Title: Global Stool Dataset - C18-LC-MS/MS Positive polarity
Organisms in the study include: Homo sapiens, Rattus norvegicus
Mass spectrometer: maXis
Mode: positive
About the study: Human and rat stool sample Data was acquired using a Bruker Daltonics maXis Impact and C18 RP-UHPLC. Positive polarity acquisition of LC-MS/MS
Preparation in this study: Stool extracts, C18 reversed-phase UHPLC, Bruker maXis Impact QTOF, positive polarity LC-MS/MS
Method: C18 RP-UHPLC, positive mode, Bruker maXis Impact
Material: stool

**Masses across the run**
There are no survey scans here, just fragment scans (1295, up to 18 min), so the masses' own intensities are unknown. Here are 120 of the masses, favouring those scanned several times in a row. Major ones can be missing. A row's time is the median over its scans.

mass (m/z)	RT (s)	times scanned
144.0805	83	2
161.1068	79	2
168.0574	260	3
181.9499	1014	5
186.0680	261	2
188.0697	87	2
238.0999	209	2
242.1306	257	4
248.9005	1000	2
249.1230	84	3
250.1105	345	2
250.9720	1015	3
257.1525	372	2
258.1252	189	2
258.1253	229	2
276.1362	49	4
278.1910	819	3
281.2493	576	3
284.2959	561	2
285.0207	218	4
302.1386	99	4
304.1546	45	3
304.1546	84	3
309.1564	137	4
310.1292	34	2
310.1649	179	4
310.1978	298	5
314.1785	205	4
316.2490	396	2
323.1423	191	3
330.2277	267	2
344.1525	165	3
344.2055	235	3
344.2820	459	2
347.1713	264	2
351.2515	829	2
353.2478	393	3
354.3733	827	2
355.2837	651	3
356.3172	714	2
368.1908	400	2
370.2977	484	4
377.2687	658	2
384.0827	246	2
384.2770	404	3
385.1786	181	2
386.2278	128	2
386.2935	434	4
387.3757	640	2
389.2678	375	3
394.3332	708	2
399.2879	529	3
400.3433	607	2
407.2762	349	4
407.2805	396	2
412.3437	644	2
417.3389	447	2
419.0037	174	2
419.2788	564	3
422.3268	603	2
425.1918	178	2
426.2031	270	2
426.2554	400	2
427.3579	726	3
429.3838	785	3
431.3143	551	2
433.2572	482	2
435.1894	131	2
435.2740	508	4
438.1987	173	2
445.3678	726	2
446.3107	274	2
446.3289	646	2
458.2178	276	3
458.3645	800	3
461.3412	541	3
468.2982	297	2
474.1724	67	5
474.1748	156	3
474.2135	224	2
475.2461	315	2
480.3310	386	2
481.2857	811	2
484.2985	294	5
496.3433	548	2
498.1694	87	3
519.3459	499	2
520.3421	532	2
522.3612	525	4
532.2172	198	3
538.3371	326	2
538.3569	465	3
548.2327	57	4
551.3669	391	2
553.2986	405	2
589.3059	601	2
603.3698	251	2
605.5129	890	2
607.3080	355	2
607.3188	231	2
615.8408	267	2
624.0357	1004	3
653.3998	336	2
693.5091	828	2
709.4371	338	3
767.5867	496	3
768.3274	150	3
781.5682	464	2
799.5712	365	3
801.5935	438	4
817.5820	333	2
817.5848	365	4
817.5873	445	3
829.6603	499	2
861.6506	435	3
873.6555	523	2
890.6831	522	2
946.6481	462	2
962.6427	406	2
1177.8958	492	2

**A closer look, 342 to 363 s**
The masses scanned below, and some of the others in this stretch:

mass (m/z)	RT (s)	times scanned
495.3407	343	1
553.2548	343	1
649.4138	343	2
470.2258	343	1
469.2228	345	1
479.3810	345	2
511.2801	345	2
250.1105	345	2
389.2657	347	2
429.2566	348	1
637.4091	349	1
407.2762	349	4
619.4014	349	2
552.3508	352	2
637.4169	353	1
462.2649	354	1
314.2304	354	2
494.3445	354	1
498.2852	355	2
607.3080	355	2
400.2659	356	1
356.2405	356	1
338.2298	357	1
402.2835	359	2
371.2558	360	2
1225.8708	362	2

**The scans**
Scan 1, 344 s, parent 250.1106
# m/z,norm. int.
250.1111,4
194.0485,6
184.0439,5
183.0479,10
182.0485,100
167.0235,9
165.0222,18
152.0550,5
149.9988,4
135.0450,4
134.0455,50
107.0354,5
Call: Likely formula C11H15N5S ([M+H]+, ion C11H16N5S+). (p = 0.97).
Candidates for C11H15N5S [M+H]+, with the chance of each:
  34% N-(3-methylbut-2-enyl)-2-methylsulfanyl-7H-purin-6-amine, CSc1nc(NCC=C(C)C)c2[nH]cnc2n1
  66% none of these

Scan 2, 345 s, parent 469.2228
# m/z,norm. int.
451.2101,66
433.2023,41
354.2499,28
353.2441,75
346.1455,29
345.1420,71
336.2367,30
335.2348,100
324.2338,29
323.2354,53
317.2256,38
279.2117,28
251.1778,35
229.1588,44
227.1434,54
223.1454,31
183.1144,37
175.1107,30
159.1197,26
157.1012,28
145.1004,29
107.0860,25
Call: Precursor loses H2O to 451.2101, 2 H2O to 433.2023. Fragments: 451.2101 C27H31O6+, 353.2441 C24H33O2+, 335.2348 C24H31O+. Ion formula probably C27H33O7+. (p = 0.56)

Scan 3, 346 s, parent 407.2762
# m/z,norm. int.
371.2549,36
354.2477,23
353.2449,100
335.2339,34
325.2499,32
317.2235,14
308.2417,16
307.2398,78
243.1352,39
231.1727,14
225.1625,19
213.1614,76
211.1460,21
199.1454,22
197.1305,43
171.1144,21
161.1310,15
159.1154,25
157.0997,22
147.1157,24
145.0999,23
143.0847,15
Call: Peaks explained: 353.2449 C24H33O2+, 307.2398 C23H31+, 213.1614 C16H21+. [M+H]+ of C24H38O5: 3-alpha-7-beta-12-keto, CC(CCC(=O)O)C1CCC2C3C(O)CC4CC(O)CCC4(C)C3CC(=O)C12C, or an isomer much like it. (p = 0.93).
Candidates for C24H38O5 [M+H]+, with the chance of each:
  47% 3-alpha-7-beta-12-keto, CC(CCC(=O)O)C1CCC2C3C(O)CC4CC(O)CCC4(C)C3CC(=O)C12C
  5% CC(CCC(=O)O)C1CC(=O)C2C3CCC4CC(O)CCC4(C)C3CC(O)C12C
  48% none of these

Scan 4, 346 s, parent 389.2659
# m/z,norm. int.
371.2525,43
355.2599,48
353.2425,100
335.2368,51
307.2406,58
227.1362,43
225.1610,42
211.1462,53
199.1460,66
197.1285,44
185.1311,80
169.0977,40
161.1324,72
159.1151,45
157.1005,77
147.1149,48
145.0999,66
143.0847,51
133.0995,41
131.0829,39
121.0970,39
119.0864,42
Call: Precursor loses H2O to 371.2525, 2 H2O to 353.2425. Ion formula probably C24H37O4+. (p = 0.87)

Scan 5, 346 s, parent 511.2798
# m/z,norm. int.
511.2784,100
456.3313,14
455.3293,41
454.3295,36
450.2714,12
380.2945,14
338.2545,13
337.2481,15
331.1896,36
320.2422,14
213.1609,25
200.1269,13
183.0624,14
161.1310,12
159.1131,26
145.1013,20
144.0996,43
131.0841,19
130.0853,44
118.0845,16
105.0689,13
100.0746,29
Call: Ion formula probably C26H43N2O6S+. This scan alone may not settle the call. (p = 0.68).
Candidates for C26H42N2O6S [M+H]+, with the chance of each:
  25% Leukotriene d4 methyl ester, CCCCCC=CCC=CC=CC=CC(SCC(N)C(=O)NCC(=O)O)C(O)CCCC(=O)OC
  75% none of these

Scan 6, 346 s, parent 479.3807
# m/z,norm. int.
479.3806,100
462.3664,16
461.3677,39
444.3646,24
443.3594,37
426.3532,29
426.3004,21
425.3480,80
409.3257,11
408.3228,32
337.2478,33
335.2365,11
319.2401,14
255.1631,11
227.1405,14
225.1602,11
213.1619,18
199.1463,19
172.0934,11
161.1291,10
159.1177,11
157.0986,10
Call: Precursor loses H2O to 461.3677, 2 H2O to 443.3594, 3 H2O to 425.3480. Tentatively Putrescine-CA, CC(CCC(=O)NCCCCN)C1CCC2C3C(O)CC4CC(O)CCC4(C)C3CC(O)C12C or a related isomer (C28H50N2O4, [M+H]+). (p = 0.60).
Candidates, with the chance of each:
  13% Putrescine-CA, CC(CCC(=O)NCCCCN)C1CCC2C3C(O)CC4CC(O)CCC4(C)C3CC(O)C12C as [M+H]+
  11% CC(CCC(=O)NCCN(C)C)C1CCC2C3C(O)CC4CC(O)CCC4(C)C3CC(O)C12C as [M+H]+
  9% CC(CCC(=O)NCCCCN)C1CCC2C3C(O)C(O)C4CC(O)CCC4(C)C3CCC12C as [M+H]+ (in silico)
  7% CC(CCC(=O)NCC1CC1)C1CCC2C3C(O)CC4CC(O)CCC4(C)C3CC(O)C12C as [M+NH4]+
  60% none of these

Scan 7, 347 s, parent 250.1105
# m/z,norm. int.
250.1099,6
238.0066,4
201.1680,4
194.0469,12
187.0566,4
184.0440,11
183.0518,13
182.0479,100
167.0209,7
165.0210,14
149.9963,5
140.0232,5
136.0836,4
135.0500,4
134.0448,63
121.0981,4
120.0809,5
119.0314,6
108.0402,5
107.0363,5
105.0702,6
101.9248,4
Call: Likely formula C11H15N5S ([M+H]+, ion C11H16N5S+). (p = 0.93). Class: Imidazopyrimidines.
Candidates for C11H15N5S [M+H]+, with the chance of each:
  34% N-(3-methylbut-2-enyl)-2-methylsulfanyl-7H-purin-6-amine, CSc1nc(NCC=C(C)C)c2[nH]cnc2n1
  66% none of these

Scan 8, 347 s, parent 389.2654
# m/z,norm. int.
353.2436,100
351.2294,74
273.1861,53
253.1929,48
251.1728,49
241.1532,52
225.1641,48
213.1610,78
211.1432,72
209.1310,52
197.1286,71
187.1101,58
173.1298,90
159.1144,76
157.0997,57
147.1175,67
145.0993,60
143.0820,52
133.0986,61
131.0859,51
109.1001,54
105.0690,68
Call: Precursor loses 2 H2O to 353.2436. Assigned product ions: 353.2436 C24H33O2+, 147.1175 C11H15+, 145.0993 C11H13+, 105.0690 C8H9+. The ion is C24H37O4+.

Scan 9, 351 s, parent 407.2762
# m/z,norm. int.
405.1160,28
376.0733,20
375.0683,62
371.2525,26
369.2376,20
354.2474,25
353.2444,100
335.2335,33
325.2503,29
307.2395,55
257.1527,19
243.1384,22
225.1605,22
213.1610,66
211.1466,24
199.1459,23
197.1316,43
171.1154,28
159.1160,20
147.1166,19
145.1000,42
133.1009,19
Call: Precursor loses 2 H2O to 371.2525, 3 H2O to 353.2444. [M+H]+ of C24H38O5; probably 3-alpha-7-beta-12-keto, CC(CCC(=O)O)C1CCC2C3C(O)CC4CC(O)CCC4(C)C3CC(=O)C12C or a near isomer. (p = 0.89).
Candidates for C24H38O5 [M+H]+, with the chance of each:
  45% 3-alpha-7-beta-12-keto, CC(CCC(=O)O)C1CCC2C3C(O)CC4CC(O)CCC4(C)C3CC(=O)C12C
  5% CC(CCC(=O)O)C1CC(=O)C2C3CCC4CC(O)CCC4(C)C3CC(O)C12C
  50% none of these

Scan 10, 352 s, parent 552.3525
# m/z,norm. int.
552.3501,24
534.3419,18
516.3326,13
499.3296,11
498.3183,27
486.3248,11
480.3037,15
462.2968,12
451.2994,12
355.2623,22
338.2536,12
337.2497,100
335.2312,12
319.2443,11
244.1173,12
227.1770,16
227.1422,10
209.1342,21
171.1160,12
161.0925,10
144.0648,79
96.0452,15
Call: Precursor loses H2O to 534.3419, 2 H2O to 516.3326, 3 H2O to 498.3183. Ion formula probably C30H50NO8+. (p = 0.54).
Candidates for C30H49NO8 [M+H]+, with the chance of each:
  12% CC(CCC(=O)NC(CCCC(=O)O)C(=O)O)C1CCC2C3C(O)CC4CC(O)CCC4(C)C3CC(O)C12C (in silico)
  88% none of these

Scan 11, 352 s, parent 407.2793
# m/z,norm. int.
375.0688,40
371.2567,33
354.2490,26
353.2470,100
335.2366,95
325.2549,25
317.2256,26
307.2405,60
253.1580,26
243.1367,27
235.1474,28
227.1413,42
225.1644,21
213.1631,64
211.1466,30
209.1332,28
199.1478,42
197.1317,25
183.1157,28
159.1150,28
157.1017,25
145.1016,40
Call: [M+H]+ of C24H38O5: 3-alpha-7-beta-12-keto, CC(CCC(=O)O)C1CCC2C3C(O)CC4CC(O)CCC4(C)C3CC(=O)C12C, or an isomer much like it. (p = 0.91).
Candidates for C24H38O5 [M+H]+, with the chance of each:
  38% 3-alpha-7-beta-12-keto, CC(CCC(=O)O)C1CCC2C3C(O)CC4CC(O)CCC4(C)C3CC(=O)C12C
  3% CC(CCC(=O)O)C1CC(=O)C2C3CCC4CC(O)CCC4(C)C3CC(O)C12C
  59% none of these

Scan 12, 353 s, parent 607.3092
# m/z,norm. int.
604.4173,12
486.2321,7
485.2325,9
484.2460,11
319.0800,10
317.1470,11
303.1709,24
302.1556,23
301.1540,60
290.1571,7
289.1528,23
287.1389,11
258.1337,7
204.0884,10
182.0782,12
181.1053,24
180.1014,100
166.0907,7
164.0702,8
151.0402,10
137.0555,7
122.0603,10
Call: Likely formula C33H42N4O7 ([M+H]+, ion C33H43N4O7+). This scan alone may not settle the call. (p = 0.76)

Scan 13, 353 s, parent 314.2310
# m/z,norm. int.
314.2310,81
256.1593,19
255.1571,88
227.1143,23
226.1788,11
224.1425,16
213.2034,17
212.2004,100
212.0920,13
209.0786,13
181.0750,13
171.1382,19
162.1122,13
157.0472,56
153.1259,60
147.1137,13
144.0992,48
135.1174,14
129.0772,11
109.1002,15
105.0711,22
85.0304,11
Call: Precursor loses C3H9N to 255.1571. Ion formula probably C17H32NO4+. (p = 0.56)

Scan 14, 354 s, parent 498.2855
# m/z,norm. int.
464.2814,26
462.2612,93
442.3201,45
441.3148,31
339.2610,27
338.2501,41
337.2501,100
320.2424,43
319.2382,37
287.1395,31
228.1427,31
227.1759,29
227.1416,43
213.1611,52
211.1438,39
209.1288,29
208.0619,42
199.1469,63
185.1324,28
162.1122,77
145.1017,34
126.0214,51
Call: Precursor loses 2 H2O to 462.2612. Fragment formulas: 337.2501 C24H33O+, 199.1469 C15H19+, 162.1122 C7H16NO3+, 126.0214 C2H8NO3S+. Ion formula probably C26H44NO6S+. (p = 0.83)

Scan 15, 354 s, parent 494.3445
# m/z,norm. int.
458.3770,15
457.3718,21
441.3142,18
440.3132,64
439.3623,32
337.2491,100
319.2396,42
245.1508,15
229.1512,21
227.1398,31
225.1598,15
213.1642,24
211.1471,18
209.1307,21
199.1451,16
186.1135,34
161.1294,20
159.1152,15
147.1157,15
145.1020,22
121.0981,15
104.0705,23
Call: Precursor loses 3 H2O to 440.3132. Fragment formulas: 440.3132 C28H42NO3+, 186.1135 C9H16NO3+. Tentatively CCOC(=O)CNC(=O)CCC(C)C1CCC2C3C(O)CC4CC(O)CCC4(C)C3CC(O)C12C or a related isomer (C28H47NO6, [M+H]+). (p = 0.51). Class: Steroids and steroid derivatives.
Candidates for C28H47NO6 [M+H]+, with the chance of each:
  15% CCOC(=O)CNC(=O)CCC(C)C1CCC2C3C(O)CC4CC(O)CCC4(C)C3CC(O)C12C
  85% none of these

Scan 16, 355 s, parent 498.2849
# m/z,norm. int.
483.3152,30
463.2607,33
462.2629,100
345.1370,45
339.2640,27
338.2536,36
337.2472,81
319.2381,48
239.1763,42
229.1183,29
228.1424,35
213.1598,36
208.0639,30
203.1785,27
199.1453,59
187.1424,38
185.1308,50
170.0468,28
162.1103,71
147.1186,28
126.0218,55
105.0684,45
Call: Precursor loses 2 H2O to 462.2629. Fragment formulas: 462.2629 C26H40NO4S+, 185.1308 C14H17+, 126.0218 C2H8NO3S+, 105.0684 C8H9+. Ion formula probably C26H44NO6S+. (p = 0.80)

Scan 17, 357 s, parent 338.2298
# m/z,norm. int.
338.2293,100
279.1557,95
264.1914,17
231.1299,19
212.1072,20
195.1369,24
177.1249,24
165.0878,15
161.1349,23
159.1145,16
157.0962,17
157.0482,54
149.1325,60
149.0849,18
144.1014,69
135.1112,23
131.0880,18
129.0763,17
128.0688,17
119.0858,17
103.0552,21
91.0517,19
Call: Precursor loses C3H9N to 279.1557. Ion formula probably C19H32NO4+. This scan alone may not settle the call. (p = 0.78)

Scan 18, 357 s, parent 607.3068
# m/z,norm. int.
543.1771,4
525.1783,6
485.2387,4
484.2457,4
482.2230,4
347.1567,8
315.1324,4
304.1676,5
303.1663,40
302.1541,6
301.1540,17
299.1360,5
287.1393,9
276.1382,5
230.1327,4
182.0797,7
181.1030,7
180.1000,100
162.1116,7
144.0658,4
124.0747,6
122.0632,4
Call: Likely formula C33H42N4O7 ([M+H]+, ion C33H43N4O7+). (p = 0.73) Class: Tetrapyrroles and derivatives.

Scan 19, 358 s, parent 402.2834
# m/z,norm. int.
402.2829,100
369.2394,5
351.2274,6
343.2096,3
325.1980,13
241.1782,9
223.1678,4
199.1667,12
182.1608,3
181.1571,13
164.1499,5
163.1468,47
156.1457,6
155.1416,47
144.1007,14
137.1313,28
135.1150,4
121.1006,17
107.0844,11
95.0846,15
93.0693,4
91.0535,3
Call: Assigned ions: 163.1468 C12H19+, 155.1416 C10H19O+, 137.1313 C10H17+. Likely formula C21H39NO6 ([M+H]+, ion C21H40NO6+). (p = 0.87)

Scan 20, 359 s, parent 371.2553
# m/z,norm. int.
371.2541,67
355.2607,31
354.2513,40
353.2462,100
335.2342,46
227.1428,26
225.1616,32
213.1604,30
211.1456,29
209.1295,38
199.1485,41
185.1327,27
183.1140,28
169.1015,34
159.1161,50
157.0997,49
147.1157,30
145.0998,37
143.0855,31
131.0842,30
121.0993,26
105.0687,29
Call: Precursor loses H2O to 353.2462, 2 H2O to 335.2342. Likely formula C24H38O5 ([M+H-2H2O]+, ion C24H35O3+). (p = 0.75). Class: Steroids and steroid derivatives.
Candidates for C24H38O5 [M+H-2H2O]+, with the chance of each:
  12% CC(CCC(=O)O)C1CCC2C3C(=CC(O)C12C)C1(C)CCC(O)CC1CC3O
  10% CC(CCC(=O)O)C1CCC2C3C(=O)C(O)C4CC(O)CCC4(C)C3CCC12C
  3% CC(CCC(=O)O)C1CCC2C3C(O)C=C4CC(O)CCC4(C)C3C(O)CC12C
  75% none of these

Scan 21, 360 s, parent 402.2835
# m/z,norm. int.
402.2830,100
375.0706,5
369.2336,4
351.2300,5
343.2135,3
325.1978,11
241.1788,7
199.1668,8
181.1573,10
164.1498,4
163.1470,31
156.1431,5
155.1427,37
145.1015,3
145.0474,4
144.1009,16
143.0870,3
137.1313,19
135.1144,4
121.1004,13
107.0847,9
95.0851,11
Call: Peaks explained: 163.1470 C12H19+, 155.1427 C10H19O+, 137.1313 C10H17+. Likely formula C21H39NO6 ([M+H]+, ion C21H40NO6+). (p = 0.86)

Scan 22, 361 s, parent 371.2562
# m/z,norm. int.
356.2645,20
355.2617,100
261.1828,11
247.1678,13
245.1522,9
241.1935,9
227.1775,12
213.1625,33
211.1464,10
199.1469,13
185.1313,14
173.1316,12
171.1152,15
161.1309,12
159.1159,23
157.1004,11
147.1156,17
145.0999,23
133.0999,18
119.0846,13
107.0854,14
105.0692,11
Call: The ion is C24H35O3+. (p = 1.00)

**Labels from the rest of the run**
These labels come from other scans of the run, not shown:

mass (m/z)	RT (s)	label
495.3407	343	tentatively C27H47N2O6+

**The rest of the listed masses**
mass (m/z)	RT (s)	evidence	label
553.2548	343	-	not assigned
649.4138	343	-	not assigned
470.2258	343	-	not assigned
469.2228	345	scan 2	tentatively C27H33O7+
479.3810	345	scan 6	tentatively Putrescine-CA or an isomer, C28H50N2O4 [M+H]+
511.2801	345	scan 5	tentatively C26H43N2O6S+
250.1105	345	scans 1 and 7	probably C11H15N5S [M+H]+
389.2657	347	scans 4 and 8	tentatively C24H37O4+
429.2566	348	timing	probably [M+Na]+ of the molecule that gives 407.2762 (3-alpha-7-beta-12-keto or an isomer)
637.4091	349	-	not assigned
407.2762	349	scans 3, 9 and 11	3-alpha-7-beta-12-keto or an isomer, C24H38O5 [M+H]+
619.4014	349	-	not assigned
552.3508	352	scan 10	tentatively C30H50NO8+
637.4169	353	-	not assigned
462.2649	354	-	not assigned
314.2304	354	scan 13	tentatively C17H32NO4+
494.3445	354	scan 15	tentatively CCOC(=O)CNC(=O)CCC(C)C1CCC2C3C(O)CC4CC(O)CCC4(C)C3CC(O)C12C or an isomer, C28H47NO6 [M+H]+
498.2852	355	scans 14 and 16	tentatively C26H44NO6S+
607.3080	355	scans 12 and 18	probably C33H42N4O7 [M+H]+
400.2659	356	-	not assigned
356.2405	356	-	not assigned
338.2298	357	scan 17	tentatively C19H32NO4+
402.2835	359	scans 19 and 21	probably C21H39NO6 [M+H]+
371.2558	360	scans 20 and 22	probably C24H38O5 [M+H-2H2O]+
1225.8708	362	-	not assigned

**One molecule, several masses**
- At 349 s, 2 masses probably come from one molecule, 3-alpha-7-beta-12-keto or an isomer (C24H38O5): 407.2762 [M+H]+ and 429.2566 [M+Na]+.